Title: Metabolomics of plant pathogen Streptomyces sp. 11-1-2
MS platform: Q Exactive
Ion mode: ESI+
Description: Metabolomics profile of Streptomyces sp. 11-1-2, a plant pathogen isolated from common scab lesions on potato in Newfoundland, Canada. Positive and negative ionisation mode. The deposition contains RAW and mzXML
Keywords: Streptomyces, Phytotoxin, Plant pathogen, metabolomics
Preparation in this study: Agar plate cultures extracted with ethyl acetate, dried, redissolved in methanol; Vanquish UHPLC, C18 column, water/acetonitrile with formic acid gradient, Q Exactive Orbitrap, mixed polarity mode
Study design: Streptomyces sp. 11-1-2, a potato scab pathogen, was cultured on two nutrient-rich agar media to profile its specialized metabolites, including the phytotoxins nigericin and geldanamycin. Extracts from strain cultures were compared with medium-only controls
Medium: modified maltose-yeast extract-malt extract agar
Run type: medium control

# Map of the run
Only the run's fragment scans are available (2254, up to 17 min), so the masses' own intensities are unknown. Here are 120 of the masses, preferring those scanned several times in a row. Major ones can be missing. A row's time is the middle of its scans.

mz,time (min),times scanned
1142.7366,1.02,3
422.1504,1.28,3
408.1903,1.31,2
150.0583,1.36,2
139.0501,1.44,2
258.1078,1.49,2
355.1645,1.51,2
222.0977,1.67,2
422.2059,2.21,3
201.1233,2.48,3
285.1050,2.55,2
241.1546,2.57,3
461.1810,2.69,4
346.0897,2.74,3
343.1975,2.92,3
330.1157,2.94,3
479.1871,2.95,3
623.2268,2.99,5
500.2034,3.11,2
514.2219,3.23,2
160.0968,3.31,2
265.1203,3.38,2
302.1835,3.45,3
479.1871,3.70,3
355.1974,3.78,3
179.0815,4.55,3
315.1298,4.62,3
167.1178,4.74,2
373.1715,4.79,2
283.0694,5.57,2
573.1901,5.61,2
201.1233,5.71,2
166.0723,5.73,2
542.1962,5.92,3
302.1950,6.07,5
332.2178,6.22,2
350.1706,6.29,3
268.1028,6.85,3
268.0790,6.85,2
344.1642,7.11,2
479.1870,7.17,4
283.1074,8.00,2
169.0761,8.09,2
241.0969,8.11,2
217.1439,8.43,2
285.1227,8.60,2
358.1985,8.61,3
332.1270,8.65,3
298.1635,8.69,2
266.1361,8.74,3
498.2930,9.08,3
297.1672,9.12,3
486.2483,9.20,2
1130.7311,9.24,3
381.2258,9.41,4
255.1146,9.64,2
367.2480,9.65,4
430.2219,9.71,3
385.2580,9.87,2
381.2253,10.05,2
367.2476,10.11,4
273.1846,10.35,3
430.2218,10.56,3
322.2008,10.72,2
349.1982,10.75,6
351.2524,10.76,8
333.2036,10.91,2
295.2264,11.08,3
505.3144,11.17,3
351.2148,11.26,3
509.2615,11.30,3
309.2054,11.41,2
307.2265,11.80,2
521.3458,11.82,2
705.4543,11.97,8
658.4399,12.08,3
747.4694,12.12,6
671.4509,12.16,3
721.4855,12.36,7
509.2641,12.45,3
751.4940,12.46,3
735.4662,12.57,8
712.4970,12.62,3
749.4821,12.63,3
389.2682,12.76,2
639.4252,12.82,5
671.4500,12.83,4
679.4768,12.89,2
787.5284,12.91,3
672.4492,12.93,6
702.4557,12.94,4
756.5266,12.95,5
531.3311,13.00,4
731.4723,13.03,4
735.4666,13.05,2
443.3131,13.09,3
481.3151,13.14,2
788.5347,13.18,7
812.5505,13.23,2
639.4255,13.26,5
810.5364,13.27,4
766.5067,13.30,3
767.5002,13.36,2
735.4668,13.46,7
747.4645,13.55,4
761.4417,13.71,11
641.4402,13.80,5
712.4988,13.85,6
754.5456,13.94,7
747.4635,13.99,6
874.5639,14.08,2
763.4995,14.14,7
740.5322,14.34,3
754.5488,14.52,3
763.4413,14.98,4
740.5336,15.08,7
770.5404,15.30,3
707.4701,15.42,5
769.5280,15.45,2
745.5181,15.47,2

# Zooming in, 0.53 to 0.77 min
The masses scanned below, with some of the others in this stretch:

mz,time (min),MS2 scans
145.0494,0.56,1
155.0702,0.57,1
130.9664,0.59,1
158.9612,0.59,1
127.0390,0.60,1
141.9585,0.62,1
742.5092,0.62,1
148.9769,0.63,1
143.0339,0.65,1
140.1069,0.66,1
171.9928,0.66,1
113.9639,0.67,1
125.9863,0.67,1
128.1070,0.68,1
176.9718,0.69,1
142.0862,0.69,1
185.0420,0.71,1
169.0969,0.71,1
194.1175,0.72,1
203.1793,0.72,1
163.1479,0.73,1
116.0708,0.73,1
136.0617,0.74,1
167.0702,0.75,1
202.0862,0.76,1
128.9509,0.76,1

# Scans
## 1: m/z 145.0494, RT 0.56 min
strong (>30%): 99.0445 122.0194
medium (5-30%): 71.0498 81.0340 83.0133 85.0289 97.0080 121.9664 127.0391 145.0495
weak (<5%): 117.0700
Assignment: The ion is C6H9O4+. Confidence 1.00.
Peaks:
- m/z 71.0498 C4H7O+ loss of C2H2O3
- m/z 81.0340 C5H5O+ loss of CH2O2 + H2O
- m/z 83.0133 C4H3O2+ loss of C2H6O2
- m/z 85.0289 C4H5O2+ loss of C2H4O2
- m/z 99.0445 C5H7O2+ loss of CH2O2
- m/z 127.0391 C6H7O3+ loss of H2O
- m/z 145.0495 precursor

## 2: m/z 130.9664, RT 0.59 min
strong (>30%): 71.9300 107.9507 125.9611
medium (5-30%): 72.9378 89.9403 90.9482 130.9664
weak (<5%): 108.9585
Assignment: Likely inorganic or metal-containing ion. Confidence 0.80.

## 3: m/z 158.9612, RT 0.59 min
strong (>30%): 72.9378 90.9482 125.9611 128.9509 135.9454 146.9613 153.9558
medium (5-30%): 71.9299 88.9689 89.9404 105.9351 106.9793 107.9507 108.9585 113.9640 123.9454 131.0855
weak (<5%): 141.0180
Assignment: Likely inorganic or metal-containing ion. Confidence 0.80.

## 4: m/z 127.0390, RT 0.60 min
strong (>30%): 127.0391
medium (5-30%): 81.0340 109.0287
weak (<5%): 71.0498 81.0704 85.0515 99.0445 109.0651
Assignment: The ion is C6H7O3+. Confidence 1.00.
Peaks:
- m/z 71.0498 C4H7O+ loss of C2O2
- m/z 81.0340 C5H5O+ loss of CH2O2
- m/z 99.0445 C5H7O2+ loss of CO
- m/z 109.0287 C6H5O2+ loss of H2O
- m/z 127.0391 precursor

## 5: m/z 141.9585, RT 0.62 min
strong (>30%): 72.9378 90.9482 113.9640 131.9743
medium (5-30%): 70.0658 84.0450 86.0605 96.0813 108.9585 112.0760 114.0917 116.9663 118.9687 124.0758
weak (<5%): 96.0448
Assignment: Likely inorganic or metal-containing ion. Confidence 0.80.

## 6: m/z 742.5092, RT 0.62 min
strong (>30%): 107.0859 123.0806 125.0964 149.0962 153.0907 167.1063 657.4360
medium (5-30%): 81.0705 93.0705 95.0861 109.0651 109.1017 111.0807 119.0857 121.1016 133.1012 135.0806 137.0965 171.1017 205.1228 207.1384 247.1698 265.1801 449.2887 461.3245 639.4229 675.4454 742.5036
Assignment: [M+NH4]+ of C40H68O11; best candidate, uncertain: Nigericin, COC1CC(CC2CCC(C)C(C(C)C(=O)O)O2)OC2(OC(C)(C3CCC(C)(C4OC(C5OC(O)(CO)C(C)CC5C)CC4C)O3)CC2C)C1C. Confidence 0.53.
Ranked candidates for C40H68O11 [M+NH4]+:
- Nigericin, COC1CC(CC2CCC(C)C(C(C)C(=O)O)O2)OC2(OC(C)(C3CCC(C)(C4OC(C5OC(O)(CO)C(C)CC5C)CC4C)O3)CC2C)C1C, p=53%
- Abierixin, COC1CC(CC(O)CCC(C)C=C(C)C(=O)O)OC2(OC(C)(C3CCC(C)(C4OC(C5OC(O)(CO)C(C)CC5C)CC4C)O3)CC2C)C1C, p=12%
- CC1CC(C)C(O)(CO)OC1C1CC(C)C(C2(C)CCC(C3(C)CC(C)C4(OC(CC5CCC(C)C(C(C)C(=O)O)O5)CC(CO)C4C)O3)O2)O1, p=4%
- not listed, p=31%
Peaks:
- m/z 81.0705 C6H9+
- m/z 93.0705 C7H9+
- m/z 95.0861 C7H11+
- m/z 107.0859 C8H11+
- m/z 109.0651 C7H9O+
- m/z 109.1017 C8H13+
- m/z 111.0807 C7H11O+
- m/z 119.0857 C9H11+
- m/z 121.1016 C9H13+
- m/z 123.0806 C8H11O+
- m/z 125.0964 C8H13O+
- m/z 133.1012 C10H13+
- m/z 135.0806 C9H11O+
- m/z 137.0965 C9H13O+
- m/z 149.0962 C10H13O+
- m/z 153.0907 C9H13O2+
- m/z 167.1063 C10H15O2+
- m/z 171.1017 C9H15O3+
- m/z 205.1228 C13H17O2+
- m/z 207.1384 C13H19O2+
- m/z 247.1698 C16H23O2+
- m/z 265.1801 C16H25O3+
- m/z 657.4360 C39H61O8+
- m/z 675.4454 C39H63O9+
- m/z 742.5036 precursor

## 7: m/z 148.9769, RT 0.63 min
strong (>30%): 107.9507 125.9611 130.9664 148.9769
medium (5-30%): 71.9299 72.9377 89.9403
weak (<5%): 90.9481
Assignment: Likely inorganic or metal-containing ion. Confidence 0.80.

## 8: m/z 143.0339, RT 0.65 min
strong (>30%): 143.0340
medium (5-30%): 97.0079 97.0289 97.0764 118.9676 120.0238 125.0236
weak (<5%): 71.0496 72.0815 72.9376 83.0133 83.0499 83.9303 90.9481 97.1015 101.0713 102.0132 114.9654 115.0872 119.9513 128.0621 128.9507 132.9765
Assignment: The ion is C6H7O4+.

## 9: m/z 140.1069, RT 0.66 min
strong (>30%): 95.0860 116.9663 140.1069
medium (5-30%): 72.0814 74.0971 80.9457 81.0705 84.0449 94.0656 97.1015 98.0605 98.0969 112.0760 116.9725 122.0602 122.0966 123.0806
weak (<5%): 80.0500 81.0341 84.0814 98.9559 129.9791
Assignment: The ion is C8H14NO+.

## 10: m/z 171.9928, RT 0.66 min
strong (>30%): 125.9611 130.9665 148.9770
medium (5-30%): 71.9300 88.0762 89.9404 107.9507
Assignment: Likely inorganic or metal-containing ion. Confidence 0.80.

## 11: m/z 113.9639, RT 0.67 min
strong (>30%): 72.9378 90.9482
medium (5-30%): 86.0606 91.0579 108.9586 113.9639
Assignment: Likely iron adduct ion: FeC2H4NO+. Confidence 0.97.

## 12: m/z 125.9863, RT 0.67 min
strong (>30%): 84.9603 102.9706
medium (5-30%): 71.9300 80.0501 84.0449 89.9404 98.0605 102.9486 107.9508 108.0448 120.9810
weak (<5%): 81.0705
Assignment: Likely calcium adduct ion: CaC3H4NO2+. Confidence 0.65.

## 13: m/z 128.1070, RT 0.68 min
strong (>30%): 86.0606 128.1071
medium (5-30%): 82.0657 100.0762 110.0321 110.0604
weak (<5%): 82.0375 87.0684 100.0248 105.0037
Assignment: The ion is C7H14NO+. Confidence 0.95.
Peaks:
- m/z 82.0657 C5H8N+ loss of C2H6O
- m/z 86.0606 C4H8NO+ loss of C3H6
- m/z 100.0762 C5H10NO+ loss of C2H4
- m/z 128.1071 precursor

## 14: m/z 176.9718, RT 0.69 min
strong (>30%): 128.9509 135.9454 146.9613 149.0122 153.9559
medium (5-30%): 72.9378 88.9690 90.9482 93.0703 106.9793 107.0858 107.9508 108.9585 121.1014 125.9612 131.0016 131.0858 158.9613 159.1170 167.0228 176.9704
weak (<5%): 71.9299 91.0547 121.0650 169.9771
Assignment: Likely iron adduct ion: FeC4H6N2ONa+. Confidence 0.93.

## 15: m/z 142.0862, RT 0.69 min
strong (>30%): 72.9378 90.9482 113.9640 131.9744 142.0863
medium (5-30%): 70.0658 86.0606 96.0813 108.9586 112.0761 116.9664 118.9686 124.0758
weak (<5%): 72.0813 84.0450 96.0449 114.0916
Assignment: Best ion formula, uncertain: C7H12NO2+. Much of the strong signal is not assigned to this ion.

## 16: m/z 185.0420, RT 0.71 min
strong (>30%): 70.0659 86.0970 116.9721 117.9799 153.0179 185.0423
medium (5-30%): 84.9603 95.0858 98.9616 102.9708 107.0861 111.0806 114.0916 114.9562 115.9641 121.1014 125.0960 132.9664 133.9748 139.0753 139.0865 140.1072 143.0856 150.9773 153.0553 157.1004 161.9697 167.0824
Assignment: Likely inorganic or metal-containing ion. A better scan would help confirm this. Confidence 0.78.

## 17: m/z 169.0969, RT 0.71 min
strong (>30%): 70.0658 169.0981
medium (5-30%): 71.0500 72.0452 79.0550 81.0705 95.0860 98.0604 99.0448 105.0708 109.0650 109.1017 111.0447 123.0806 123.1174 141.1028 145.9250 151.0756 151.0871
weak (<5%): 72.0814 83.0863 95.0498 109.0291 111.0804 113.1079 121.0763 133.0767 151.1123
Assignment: Ion C8H13N2O2+, likely [M+H]+ of C8H12N2O2; structure open. Confidence 0.82.
Ranked candidates for C8H12N2O2 [M+H]+:
- Cyclo(-Ala-Pro), CC1N=C(O)C2CCCN2C1=O, p=26%
- N-prop-2-enoylpyrrolidine-2-carboxamide, C=CC(=O)NC(=O)C1CCCN1, p=5%
- not listed, p=69%
Peaks:
- m/z 70.0658 C4H8N+ loss of C4H5NO2
- m/z 71.0500 C4H7O+ loss of C4H6N2O
- m/z 72.0452 C3H6NO+ loss of C5H7NO
- m/z 72.0814 C4H10N+ loss of C4H3NO2
- m/z 79.0550 C6H7+ loss of C2H6N2O2
- m/z 81.0705 C6H9+ loss of C2H4N2O2
- m/z 83.0863 C6H11+ loss of C2H2N2O2
- m/z 95.0498 C6H7O+ loss of C2H6N2O
- m/z 95.0860 C7H11+ loss of CH2N2O2
- m/z 98.0604 C5H8NO+ loss of C3H5NO
- m/z 99.0448 C5H7O2+ loss of C3H6N2
- m/z 109.0291 C6H5O2+ loss of C2H8N2
- m/z 109.0650 C7H9O+ loss of CH4N2O
- m/z 111.0447 C6H7O2+ loss of C2H6N2
- m/z 111.0804 C7H11O+ loss of CH2N2O
- m/z 113.1079 C6H13N2+ loss of C2O2
- m/z 121.0763 C7H9N2+ loss of CH4O2
- m/z 133.0767 C8H9N2+ loss of 2 H2O
- m/z 141.1028 C7H13N2O+ loss of CO
- m/z 151.0871 C8H11N2O+ loss of H2O
- m/z 169.0981 precursor

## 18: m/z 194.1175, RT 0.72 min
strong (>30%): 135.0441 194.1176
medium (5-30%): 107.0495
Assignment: The ion is C11H16NO2+. Confidence 1.00.
Peaks:
- m/z 107.0495 C7H7O+ loss of C4H9NO
- m/z 135.0441 C8H7O2+ loss of C3H9N
- m/z 194.1176 precursor

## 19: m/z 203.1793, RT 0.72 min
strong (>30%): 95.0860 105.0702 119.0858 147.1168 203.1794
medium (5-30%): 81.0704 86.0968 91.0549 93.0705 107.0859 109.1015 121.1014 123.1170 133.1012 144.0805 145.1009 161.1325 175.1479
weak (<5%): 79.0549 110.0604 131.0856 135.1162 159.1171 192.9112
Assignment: The ion is C15H23+. Confidence 1.00.
Peaks:
- m/z 79.0549 C6H7+
- m/z 81.0704 C6H9+
- m/z 91.0549 C7H7+
- m/z 93.0705 C7H9+
- m/z 95.0860 C7H11+
- m/z 105.0702 C8H9+ loss of C7H14
- m/z 107.0859 C8H11+ loss of C7H12
- m/z 109.1015 C8H13+ loss of C7H10
- m/z 119.0858 C9H11+ loss of C6H12
- m/z 121.1014 C9H13+ loss of C6H10
- m/z 123.1170 C9H15+ loss of C6H8
- m/z 131.0856 C10H11+ loss of C5H12
- m/z 133.1012 C10H13+ loss of C5H10
- m/z 135.1162 C10H15+ loss of C5H8
- m/z 145.1009 C11H13+ loss of C4H10
- m/z 147.1168 C11H15+ loss of C4H8
- m/z 159.1171 C12H15+ loss of C3H8
- m/z 161.1325 C12H17+ loss of C3H6
- m/z 175.1479 C13H19+ loss of C2H4
- m/z 203.1794 precursor

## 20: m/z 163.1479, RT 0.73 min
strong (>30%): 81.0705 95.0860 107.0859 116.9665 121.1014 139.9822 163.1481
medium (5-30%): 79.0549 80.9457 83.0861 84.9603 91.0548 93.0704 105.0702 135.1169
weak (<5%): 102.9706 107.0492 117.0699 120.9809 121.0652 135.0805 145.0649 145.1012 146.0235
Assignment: The ion is C12H19+. Confidence 0.99.
Peaks:
- m/z 79.0549 C6H7+ loss of C6H12
- m/z 81.0705 C6H9+ loss of C6H10
- m/z 83.0861 C6H11+ loss of C6H8
- m/z 91.0548 C7H7+ loss of C5H12
- m/z 93.0704 C7H9+ loss of C5H10
- m/z 95.0860 C7H11+ loss of C5H8
- m/z 105.0702 C8H9+ loss of C4H10
- m/z 107.0859 C8H11+ loss of C4H8
- m/z 121.1014 C9H13+ loss of C3H6
- m/z 135.1169 C10H15+ loss of C2H4
- m/z 163.1481 precursor

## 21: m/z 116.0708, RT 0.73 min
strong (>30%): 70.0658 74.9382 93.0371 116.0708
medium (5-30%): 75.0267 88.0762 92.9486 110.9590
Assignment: Ion C5H10NO2+, likely [M+H]+ of C5H9NO2; structure open. Much of the strong signal is not assigned to this ion.

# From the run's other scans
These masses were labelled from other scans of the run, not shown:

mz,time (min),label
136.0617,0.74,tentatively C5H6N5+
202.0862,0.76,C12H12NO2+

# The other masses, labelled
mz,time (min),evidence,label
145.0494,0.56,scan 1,C6H9O4+
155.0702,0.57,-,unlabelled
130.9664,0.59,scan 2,probably an inorganic or metal-containing ion
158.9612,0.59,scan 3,probably an inorganic or metal-containing ion
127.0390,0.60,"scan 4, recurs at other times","C6H7O3+ (perhaps background, or a peak's tail)"
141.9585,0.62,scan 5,probably an inorganic or metal-containing ion
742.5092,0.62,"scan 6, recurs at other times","tentatively Nigericin, C40H68O11 [M+NH4]+ (perhaps background, or a peak's tail)"
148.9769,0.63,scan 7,probably an inorganic or metal-containing ion
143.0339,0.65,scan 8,probably C6H7O4+
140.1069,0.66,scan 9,probably C8H14NO+
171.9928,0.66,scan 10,probably an inorganic or metal-containing ion
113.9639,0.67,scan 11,probably an iron adduct ion
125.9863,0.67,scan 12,probably a calcium adduct ion
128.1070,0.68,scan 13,C7H14NO+
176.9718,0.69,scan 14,probably an iron adduct ion
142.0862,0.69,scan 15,tentatively C7H12NO2+ (the spectrum may be mixed)
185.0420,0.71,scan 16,probably an inorganic or metal-containing ion
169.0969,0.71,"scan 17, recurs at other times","probably C8H12N2O2 [M+H]+ (perhaps background, or a peak's tail)"
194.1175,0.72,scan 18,C11H16NO2+
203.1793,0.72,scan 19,C15H23+
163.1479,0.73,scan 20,C12H19+
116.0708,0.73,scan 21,probably C5H9NO2 [M+H]+ (the spectrum may be mixed)
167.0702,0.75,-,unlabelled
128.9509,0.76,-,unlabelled